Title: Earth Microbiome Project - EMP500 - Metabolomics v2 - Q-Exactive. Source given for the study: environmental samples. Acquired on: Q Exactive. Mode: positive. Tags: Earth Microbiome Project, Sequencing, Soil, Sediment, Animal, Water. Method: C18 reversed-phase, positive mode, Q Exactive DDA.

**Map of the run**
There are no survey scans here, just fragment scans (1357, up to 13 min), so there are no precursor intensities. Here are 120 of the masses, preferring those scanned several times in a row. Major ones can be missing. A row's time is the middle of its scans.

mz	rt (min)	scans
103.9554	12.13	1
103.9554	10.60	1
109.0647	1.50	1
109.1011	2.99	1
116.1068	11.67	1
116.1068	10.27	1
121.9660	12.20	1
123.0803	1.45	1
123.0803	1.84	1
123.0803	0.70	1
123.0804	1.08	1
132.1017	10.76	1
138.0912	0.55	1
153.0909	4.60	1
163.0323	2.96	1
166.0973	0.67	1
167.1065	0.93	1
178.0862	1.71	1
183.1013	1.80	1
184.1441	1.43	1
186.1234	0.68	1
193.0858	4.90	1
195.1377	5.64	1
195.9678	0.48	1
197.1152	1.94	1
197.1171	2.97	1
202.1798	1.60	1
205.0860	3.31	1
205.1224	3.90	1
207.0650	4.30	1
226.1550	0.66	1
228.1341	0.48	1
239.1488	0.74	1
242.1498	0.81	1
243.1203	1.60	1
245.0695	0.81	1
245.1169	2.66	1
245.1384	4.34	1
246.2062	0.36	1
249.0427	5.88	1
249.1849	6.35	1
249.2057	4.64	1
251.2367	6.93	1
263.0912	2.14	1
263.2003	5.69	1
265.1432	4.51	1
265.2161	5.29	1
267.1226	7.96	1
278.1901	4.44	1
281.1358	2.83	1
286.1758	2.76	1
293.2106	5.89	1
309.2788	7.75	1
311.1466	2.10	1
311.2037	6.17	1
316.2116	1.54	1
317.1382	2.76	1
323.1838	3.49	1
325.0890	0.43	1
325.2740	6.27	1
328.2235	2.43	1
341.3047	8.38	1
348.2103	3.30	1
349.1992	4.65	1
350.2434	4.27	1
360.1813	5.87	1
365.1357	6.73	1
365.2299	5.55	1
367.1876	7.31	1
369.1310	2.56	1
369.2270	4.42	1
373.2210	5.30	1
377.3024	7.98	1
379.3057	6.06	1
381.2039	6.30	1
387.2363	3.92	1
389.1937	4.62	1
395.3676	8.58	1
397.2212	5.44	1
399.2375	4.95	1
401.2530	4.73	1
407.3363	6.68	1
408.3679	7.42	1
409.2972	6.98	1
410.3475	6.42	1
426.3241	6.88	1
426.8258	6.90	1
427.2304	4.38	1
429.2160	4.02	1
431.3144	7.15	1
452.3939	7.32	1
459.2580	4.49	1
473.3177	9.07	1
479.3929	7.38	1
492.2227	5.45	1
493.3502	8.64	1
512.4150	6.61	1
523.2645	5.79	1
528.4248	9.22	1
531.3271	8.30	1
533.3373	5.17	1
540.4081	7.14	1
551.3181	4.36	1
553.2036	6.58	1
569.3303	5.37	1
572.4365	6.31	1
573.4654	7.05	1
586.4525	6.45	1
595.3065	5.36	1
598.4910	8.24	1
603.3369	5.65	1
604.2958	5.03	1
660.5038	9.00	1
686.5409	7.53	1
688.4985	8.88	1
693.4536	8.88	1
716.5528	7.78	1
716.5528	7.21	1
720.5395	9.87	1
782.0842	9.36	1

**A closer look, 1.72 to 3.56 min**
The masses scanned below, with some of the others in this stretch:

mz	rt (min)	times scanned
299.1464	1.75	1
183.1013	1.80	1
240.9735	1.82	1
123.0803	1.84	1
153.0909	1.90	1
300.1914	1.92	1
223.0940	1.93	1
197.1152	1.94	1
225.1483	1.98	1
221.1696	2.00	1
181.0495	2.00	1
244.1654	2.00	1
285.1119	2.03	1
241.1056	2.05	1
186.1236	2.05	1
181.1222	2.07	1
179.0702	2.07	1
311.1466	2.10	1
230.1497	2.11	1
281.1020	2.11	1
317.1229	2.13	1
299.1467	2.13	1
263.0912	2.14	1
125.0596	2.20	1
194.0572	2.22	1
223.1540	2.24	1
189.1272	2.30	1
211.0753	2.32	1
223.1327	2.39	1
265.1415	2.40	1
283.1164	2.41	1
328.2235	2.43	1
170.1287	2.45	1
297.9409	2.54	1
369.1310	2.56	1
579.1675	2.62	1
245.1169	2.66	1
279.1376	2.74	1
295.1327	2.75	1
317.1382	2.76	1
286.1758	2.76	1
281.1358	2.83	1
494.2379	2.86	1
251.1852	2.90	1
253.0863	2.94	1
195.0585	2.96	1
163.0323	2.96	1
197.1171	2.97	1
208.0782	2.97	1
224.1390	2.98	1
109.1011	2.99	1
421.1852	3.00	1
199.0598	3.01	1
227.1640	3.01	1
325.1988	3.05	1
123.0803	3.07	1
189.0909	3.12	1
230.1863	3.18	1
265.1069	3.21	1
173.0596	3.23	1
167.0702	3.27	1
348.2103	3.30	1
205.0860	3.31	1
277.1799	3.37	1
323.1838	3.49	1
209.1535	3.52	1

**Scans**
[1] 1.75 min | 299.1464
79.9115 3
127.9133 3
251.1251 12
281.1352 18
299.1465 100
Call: The ion is C13H24NaO6+. Confidence 0.95.
Fragment ions: 251.1251 C12H20NaO4+ (CH4O2 lost); 281.1352 C13H22NaO5+ (H2O lost); 299.1465 precursor

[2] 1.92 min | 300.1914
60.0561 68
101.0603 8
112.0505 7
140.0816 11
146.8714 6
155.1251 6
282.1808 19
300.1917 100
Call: C14H26N3O4+; most likely C14H25N3O4 as [M+H]+. No structure assigned. A better scan would help confirm this. Confidence 0.92.
Fragment ions: 101.0603 C5H9O2+ (C9H17N3O2 lost); 112.0505 C4H6N3O+ (C10H20O3 lost); 140.0816 C6H10N3O+ (C8H16O3 lost); 282.1808 C14H24N3O3+ (H2O lost); 300.1917 precursor

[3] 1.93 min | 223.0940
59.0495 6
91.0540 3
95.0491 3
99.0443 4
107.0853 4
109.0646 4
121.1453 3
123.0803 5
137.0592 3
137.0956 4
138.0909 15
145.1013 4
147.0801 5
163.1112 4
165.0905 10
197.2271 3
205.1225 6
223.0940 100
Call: C10H16NaO4+; most likely C10H16O4 as [M+Na]+. No structure assigned. A better scan would help confirm this. Confidence 0.72.
Fragment ions: 59.0495 C3H7O+ (C7H9NaO3 lost); 91.0540 C7H7+; 95.0491 C6H7O+ (C4H9NaO3 lost); 99.0443 C5H7O2+ (C5H9NaO2 lost); 107.0853 C8H11+ (C2H5NaO4 lost); 109.0646 C7H9O+ (C3H7NaO3 lost); 123.0803 C8H11O+ (C2H5NaO3 lost); 137.0592 C8H9O2+; 137.0956 C9H13O+ (CH3NaO3 lost); 147.0801 C10H11O+; 165.0905 C10H13O2+; 223.0940 precursor

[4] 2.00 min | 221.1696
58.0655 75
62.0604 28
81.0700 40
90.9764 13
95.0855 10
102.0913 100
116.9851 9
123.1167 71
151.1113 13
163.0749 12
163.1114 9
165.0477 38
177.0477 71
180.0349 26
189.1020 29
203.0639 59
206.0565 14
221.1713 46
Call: Fragments with one fitting formula: 102.0913 C5H12NO+, 62.0604 C2H8NO+, 58.0655 C3H8N+. No formula scored well. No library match.

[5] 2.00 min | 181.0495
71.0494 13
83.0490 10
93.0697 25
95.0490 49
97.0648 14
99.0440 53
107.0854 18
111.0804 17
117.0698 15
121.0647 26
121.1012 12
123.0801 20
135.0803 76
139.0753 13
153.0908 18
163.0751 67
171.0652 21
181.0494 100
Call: The ion is C9H9O4+.

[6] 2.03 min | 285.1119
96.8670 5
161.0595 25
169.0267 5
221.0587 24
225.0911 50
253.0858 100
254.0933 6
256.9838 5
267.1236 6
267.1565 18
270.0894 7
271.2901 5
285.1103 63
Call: [M+H-H2O]+ of C17H18O5; a weak lead is guaiacyl chalcone, COc1cc(C=CC(O)c2ccc(O)c(OC)c2)ccc1O or something close to it. Confidence 0.51.
Fragment ions: 161.0595 C10H9O2+ (C7H8O2 lost); 221.0587 C15H9O2+; 225.0911 C15H13O2+ (C2H4O2 lost); 253.0858 C16H13O3+ (CH4O lost); 285.1103 precursor
Possible structures (probability): guaiacyl chalcone, COc1cc(C=CC(O)c2ccc(O)c(OC)c2)ccc1O as [M+H-H2O]+: 0.47; COc1cc(C=C=Cc2ccc(O)c(OC)c2)ccc1O as [M+H]+: 0.04; other: 0.49

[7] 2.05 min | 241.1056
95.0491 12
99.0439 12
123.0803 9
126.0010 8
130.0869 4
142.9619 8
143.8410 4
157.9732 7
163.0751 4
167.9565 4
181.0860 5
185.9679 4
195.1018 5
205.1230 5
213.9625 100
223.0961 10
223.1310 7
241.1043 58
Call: Mass differences fit H2O to 223.0961. Fragments with one fitting formula: 123.0803 C8H11O+, 99.0439 C5H7O2+, 95.0491 C6H7O+. No formula scored well. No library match.

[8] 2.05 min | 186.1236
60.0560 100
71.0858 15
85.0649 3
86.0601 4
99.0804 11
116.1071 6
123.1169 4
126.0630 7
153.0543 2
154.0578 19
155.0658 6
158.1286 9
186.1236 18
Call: C8H16N3O2+; most likely C8H15N3O2 as [M+H]+. No structure assigned. Confidence 0.76.
Fragment ions: 71.0858 C5H11+ (C3H5N3O2 lost); 86.0601 C4H8NO+ (C4H8N2O lost); 99.0804 C6H11O+ (C2H5N3O lost); 116.1071 C6H14NO+ (C2H2N2O lost); 158.1286 C7H16N3O+ (CO lost); 186.1236 precursor

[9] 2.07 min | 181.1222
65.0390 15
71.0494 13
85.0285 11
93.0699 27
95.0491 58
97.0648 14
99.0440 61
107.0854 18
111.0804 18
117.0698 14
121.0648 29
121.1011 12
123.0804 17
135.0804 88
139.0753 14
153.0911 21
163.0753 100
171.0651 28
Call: The ion is C11H17O2+. Confidence 0.99.
Fragment ions: 65.0390 C5H5+ (C6H12O2 lost); 71.0494 C4H7O+ (C7H10O lost); 85.0285 C4H5O2+ (C7H12 lost); 93.0699 C7H9+ (C4H8O2 lost); 95.0491 C6H7O+ (C5H10O lost); 97.0648 C6H9O+ (C5H8O lost); 99.0440 C5H7O2+ (C6H10 lost); 107.0854 C8H11+ (C3H6O2 lost); 111.0804 C7H11O+ (C4H6O lost); 117.0698 C9H9+; 121.0648 C8H9O+ (C3H8O lost); 121.1011 C9H13+ (C2H4O2 lost); 123.0804 C8H11O+ (C3H6O lost); 135.0804 C9H11O+ (C2H6O lost); 139.0753 C8H11O2+ (C3H6 lost); 153.0911 C9H13O2+ (C2H4 lost)

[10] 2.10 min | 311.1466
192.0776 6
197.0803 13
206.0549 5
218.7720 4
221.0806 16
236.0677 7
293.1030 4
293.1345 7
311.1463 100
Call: Tentative composition C14H24NaO6+. A better scan would help confirm this.

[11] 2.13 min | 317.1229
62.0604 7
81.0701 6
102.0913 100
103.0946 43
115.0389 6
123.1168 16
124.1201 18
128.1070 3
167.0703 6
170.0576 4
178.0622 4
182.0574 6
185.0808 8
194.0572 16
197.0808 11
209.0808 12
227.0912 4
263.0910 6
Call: C14H21O8+; most likely C14H20O8 as [M+H]+. No structure assigned. Some main peaks are unassigned, so the spectrum may be mixed.

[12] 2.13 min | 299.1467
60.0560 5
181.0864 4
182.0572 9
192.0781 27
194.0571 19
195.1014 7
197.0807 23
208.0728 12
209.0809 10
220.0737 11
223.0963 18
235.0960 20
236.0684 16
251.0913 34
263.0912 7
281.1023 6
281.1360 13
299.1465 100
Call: Tentative composition C13H24NaO6+. A better scan would help confirm this.

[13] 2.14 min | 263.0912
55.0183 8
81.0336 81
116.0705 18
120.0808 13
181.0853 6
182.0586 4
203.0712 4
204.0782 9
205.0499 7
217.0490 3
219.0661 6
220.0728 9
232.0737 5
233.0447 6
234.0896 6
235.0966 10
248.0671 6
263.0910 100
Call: Mass differences fit CO to 235.0966. Fragments with one fitting formula: 120.0808 C8H10N+, 116.0705 C5H10NO2+, 81.0336 C5H5O+. No formula scored well. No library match.

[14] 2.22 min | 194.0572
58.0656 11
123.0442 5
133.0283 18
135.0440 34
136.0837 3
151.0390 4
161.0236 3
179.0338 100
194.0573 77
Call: Likely calcium adduct ion: CaC4H14N2O4+. Confidence 0.63.

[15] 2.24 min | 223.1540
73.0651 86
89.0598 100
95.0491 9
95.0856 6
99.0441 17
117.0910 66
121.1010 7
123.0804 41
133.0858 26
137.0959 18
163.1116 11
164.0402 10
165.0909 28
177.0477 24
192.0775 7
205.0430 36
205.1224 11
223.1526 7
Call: [M+H]+ of C10H22O5, probably 3,6,9,12-Tetraoxatetradecan-1-ol, CCOCCOCCOCCOCCO. Confidence 0.71.
Fragment ions: 73.0651 C4H9O+ (*CCOCC); 89.0598 C4H9O2+ (C6H14O3 lost); 95.0491 C6H7O+; 95.0856 C7H11+; 99.0441 C5H7O2+; 117.0910 C6H13O2+ (*CCOCCOCC); 121.1010 C9H13+; 123.0804 C8H11O+; 133.0858 C6H13O3+ (C4H10O2 lost); 137.0959 C9H13O+; 223.1526 precursor
Possible structures for C10H22O5 [M+H]+ (probability): 3,6,9,12-Tetraoxatetradecan-1-ol, CCOCCOCCOCCOCCO: 0.71; other: 0.29

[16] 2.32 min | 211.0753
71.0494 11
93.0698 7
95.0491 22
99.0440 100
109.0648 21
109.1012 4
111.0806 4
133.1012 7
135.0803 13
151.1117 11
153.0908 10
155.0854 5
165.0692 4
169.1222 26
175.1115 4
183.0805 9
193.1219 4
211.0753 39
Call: The ion is C14H11O2+.

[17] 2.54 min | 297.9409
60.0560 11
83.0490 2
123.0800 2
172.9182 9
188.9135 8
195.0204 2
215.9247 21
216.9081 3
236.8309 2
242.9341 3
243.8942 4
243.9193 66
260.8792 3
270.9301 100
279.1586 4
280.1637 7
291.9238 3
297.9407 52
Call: Likely inorganic or metal-containing ion. Confidence 0.65.

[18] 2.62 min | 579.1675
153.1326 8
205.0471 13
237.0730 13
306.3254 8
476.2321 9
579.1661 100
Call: Tentative composition C25H32NaO14+. Confidence 0.84.
Fragment ions: 205.0471 C9H10NaO4+; 237.0730 C10H14NaO5+; 579.1661 precursor

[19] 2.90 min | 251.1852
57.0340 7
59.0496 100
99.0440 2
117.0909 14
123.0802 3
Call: The ion is C12H27O5+. Confidence 1.00. Likely class: Organooxygen compounds.
Fragment ions: 57.0340 C3H5O+; 59.0496 C3H7O+ (C9H20O4 lost); 117.0909 C6H13O2+ (C6H14O3 lost)

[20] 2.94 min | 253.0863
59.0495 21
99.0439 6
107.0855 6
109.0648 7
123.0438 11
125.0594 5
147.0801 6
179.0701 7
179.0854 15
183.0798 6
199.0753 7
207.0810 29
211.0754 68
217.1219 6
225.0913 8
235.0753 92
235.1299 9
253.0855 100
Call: C16H13O3+; most likely C16H12O3 as [M+H]+. No structure assigned. Confidence 0.82.
Fragment ions: 99.0439 C5H7O2+ (C11H6O lost); 123.0438 C7H7O2+ (C9H6O lost); 179.0854 C14H11+ (C2H2O3 lost); 183.0798 C13H11O+ (C3H2O2 lost); 199.0753 C13H11O2+ (C3H2O lost); 207.0810 C15H11O+ (CH2O2 lost); 211.0754 C14H11O2+ (C2H2O lost); 225.0913 C15H13O2+ (CO lost); 235.0753 C16H11O2+ (H2O lost); 253.0855 precursor

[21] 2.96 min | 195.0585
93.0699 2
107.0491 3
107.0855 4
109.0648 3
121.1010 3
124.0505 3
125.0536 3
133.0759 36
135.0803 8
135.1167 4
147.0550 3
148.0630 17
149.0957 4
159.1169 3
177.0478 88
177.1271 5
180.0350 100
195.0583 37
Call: C9H11N2OS+; most likely C9H10N2OS as [M+H]+. No structure assigned. Confidence 0.92.
Fragment ions: 133.0759 C8H9N2+ (CH2OS lost); 148.0630 C8H8N2O+•; 177.0478 C9H9N2S+ (H2O lost); 180.0350 C8H8N2OS+•; 195.0583 precursor

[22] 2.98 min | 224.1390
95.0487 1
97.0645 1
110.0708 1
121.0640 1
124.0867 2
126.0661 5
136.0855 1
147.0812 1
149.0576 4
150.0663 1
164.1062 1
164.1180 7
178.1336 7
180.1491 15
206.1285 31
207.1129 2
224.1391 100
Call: C11H18N3O2+; most likely C11H17N3O2 as [M+H]+. No structure assigned. Confidence 0.86.
Fragment ions: 124.0867 C6H10N3+ (C5H8O2 lost); 126.0661 C5H8N3O+ (C6H10O lost); 149.0576 C7H7N3O+•; 164.1062 C10H14NO+ (CH4N2O lost); 164.1180 C9H14N3+ (C2H4O2 lost); 178.1336 C10H16N3+ (CH2O2 lost); 180.1491 C10H18N3+ (CO2 lost); 206.1285 C11H16N3O+ (H2O lost); 207.1129 C11H15N2O2+ (NH3 lost); 224.1391 precursor

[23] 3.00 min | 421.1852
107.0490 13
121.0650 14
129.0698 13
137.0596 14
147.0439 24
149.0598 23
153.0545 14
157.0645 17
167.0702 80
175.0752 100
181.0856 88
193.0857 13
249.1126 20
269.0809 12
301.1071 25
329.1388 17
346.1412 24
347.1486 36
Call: C22H29O8+; most likely C22H28O8 as [M+H]+. No structure assigned. Confidence 0.84.
Fragment ions: 107.0490 C7H7O+; 121.0650 C8H9O+; 129.0698 C10H9+; 137.0596 C8H9O2+; 147.0439 C9H7O2+; 149.0598 C9H9O2+; 153.0545 C8H9O3+; 157.0645 C11H9O+; 167.0702 C9H11O3+; 175.0752 C11H11O2+; 181.0856 C10H13O3+; 193.0857 C11H13O3+; 249.1126 C14H17O4+ (C8H12O4 lost); 301.1071 C17H17O5+ (C5H12O3 lost); 329.1388 C19H21O5+ (C3H8O3 lost); 346.1412 C19H22O6+•; 347.1486 C19H23O6+ (C3H6O2 lost)

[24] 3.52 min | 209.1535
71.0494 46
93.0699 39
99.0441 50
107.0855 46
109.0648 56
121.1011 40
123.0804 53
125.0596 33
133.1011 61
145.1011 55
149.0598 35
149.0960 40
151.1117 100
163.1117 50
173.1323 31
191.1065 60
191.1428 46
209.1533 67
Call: C13H21O2+; most likely C13H20O2 as [M+H]+. No structure assigned. Confidence 0.77.
Fragment ions: 71.0494 C4H7O+ (C9H14O lost); 93.0699 C7H9+ (C6H12O2 lost); 99.0441 C5H7O2+ (C8H14 lost); 107.0855 C8H11+ (C5H10O2 lost); 109.0648 C7H9O+ (C6H12O lost); 121.1011 C9H13+ (C4H8O2 lost); 123.0804 C8H11O+ (C5H10O lost); 125.0596 C7H9O2+ (C6H12 lost); 133.1011 C10H13+ (C3H8O2 lost); 145.1011 C11H13+; 149.0960 C10H13O+ (C3H8O lost); 151.1117 C10H15O+ (C3H6O lost); 163.1117 C11H15O+ (C2H6O lost); 173.1323 C13H17+ (2 H2O lost); 191.1428 C13H19O+ (H2O lost); 209.1533 precursor
Possible structures for C13H20O2 [M+H]+ (probability): CC(=O)C=CC12OC1(C)CCCC2(C)C: 0.12; other: 0.88

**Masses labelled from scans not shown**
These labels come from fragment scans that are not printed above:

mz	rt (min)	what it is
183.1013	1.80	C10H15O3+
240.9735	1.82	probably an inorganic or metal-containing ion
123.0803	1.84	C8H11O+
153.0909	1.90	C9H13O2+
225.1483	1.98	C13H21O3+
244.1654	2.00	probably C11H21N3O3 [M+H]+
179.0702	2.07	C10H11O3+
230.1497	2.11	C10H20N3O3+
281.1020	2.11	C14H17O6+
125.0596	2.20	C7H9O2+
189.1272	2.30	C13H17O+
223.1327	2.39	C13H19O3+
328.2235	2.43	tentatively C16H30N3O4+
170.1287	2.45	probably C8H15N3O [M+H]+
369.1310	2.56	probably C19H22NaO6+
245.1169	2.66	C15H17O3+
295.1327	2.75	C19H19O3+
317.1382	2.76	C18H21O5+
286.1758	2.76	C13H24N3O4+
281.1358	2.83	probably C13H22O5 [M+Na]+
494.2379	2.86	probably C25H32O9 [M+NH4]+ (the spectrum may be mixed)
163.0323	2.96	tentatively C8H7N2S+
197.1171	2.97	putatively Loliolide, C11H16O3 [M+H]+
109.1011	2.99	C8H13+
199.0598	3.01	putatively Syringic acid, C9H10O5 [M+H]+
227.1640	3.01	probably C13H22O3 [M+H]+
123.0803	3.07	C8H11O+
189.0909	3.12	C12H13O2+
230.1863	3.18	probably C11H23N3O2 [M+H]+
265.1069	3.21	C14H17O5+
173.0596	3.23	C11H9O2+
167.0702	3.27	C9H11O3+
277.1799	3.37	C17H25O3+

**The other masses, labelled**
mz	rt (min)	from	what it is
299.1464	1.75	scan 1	C13H24NaO6+
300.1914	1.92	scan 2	probably C14H25N3O4 [M+H]+
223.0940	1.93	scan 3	probably C10H16O4 [M+Na]+
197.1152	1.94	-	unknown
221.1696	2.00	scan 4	unknown
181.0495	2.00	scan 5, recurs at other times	probably C9H9O4+ (perhaps background, or a peak's tail)
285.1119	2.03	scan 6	tentatively guaiacyl chalcone or an isomer, C17H18O5 [M+H-H2O]+
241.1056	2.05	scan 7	unknown
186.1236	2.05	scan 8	probably C8H15N3O2 [M+H]+
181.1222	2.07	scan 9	C11H17O2+
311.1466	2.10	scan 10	tentatively C14H24NaO6+
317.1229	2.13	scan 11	probably C14H20O8 [M+H]+ (the spectrum may be mixed)
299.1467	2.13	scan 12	tentatively C13H24NaO6+
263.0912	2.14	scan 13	unknown
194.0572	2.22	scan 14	probably a calcium adduct ion
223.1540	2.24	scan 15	likely 3,6,9,12-Tetraoxatetradecan-1-ol, C10H22O5 [M+H]+, usually a lab contaminant
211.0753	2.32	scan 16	probably C14H11O2+
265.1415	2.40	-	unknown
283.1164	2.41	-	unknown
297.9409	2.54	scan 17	probably an inorganic or metal-containing ion
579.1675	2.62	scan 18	tentatively C25H32NaO14+
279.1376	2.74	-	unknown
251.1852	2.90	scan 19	C12H27O5+
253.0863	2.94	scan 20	probably C16H12O3 [M+H]+
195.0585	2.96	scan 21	probably C9H10N2OS [M+H]+
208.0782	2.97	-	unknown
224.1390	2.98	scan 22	probably C11H17N3O2 [M+H]+
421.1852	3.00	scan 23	probably C22H28O8 [M+H]+
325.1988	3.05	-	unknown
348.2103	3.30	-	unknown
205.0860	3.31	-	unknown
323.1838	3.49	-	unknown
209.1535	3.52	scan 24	probably C13H20O2 [M+H]+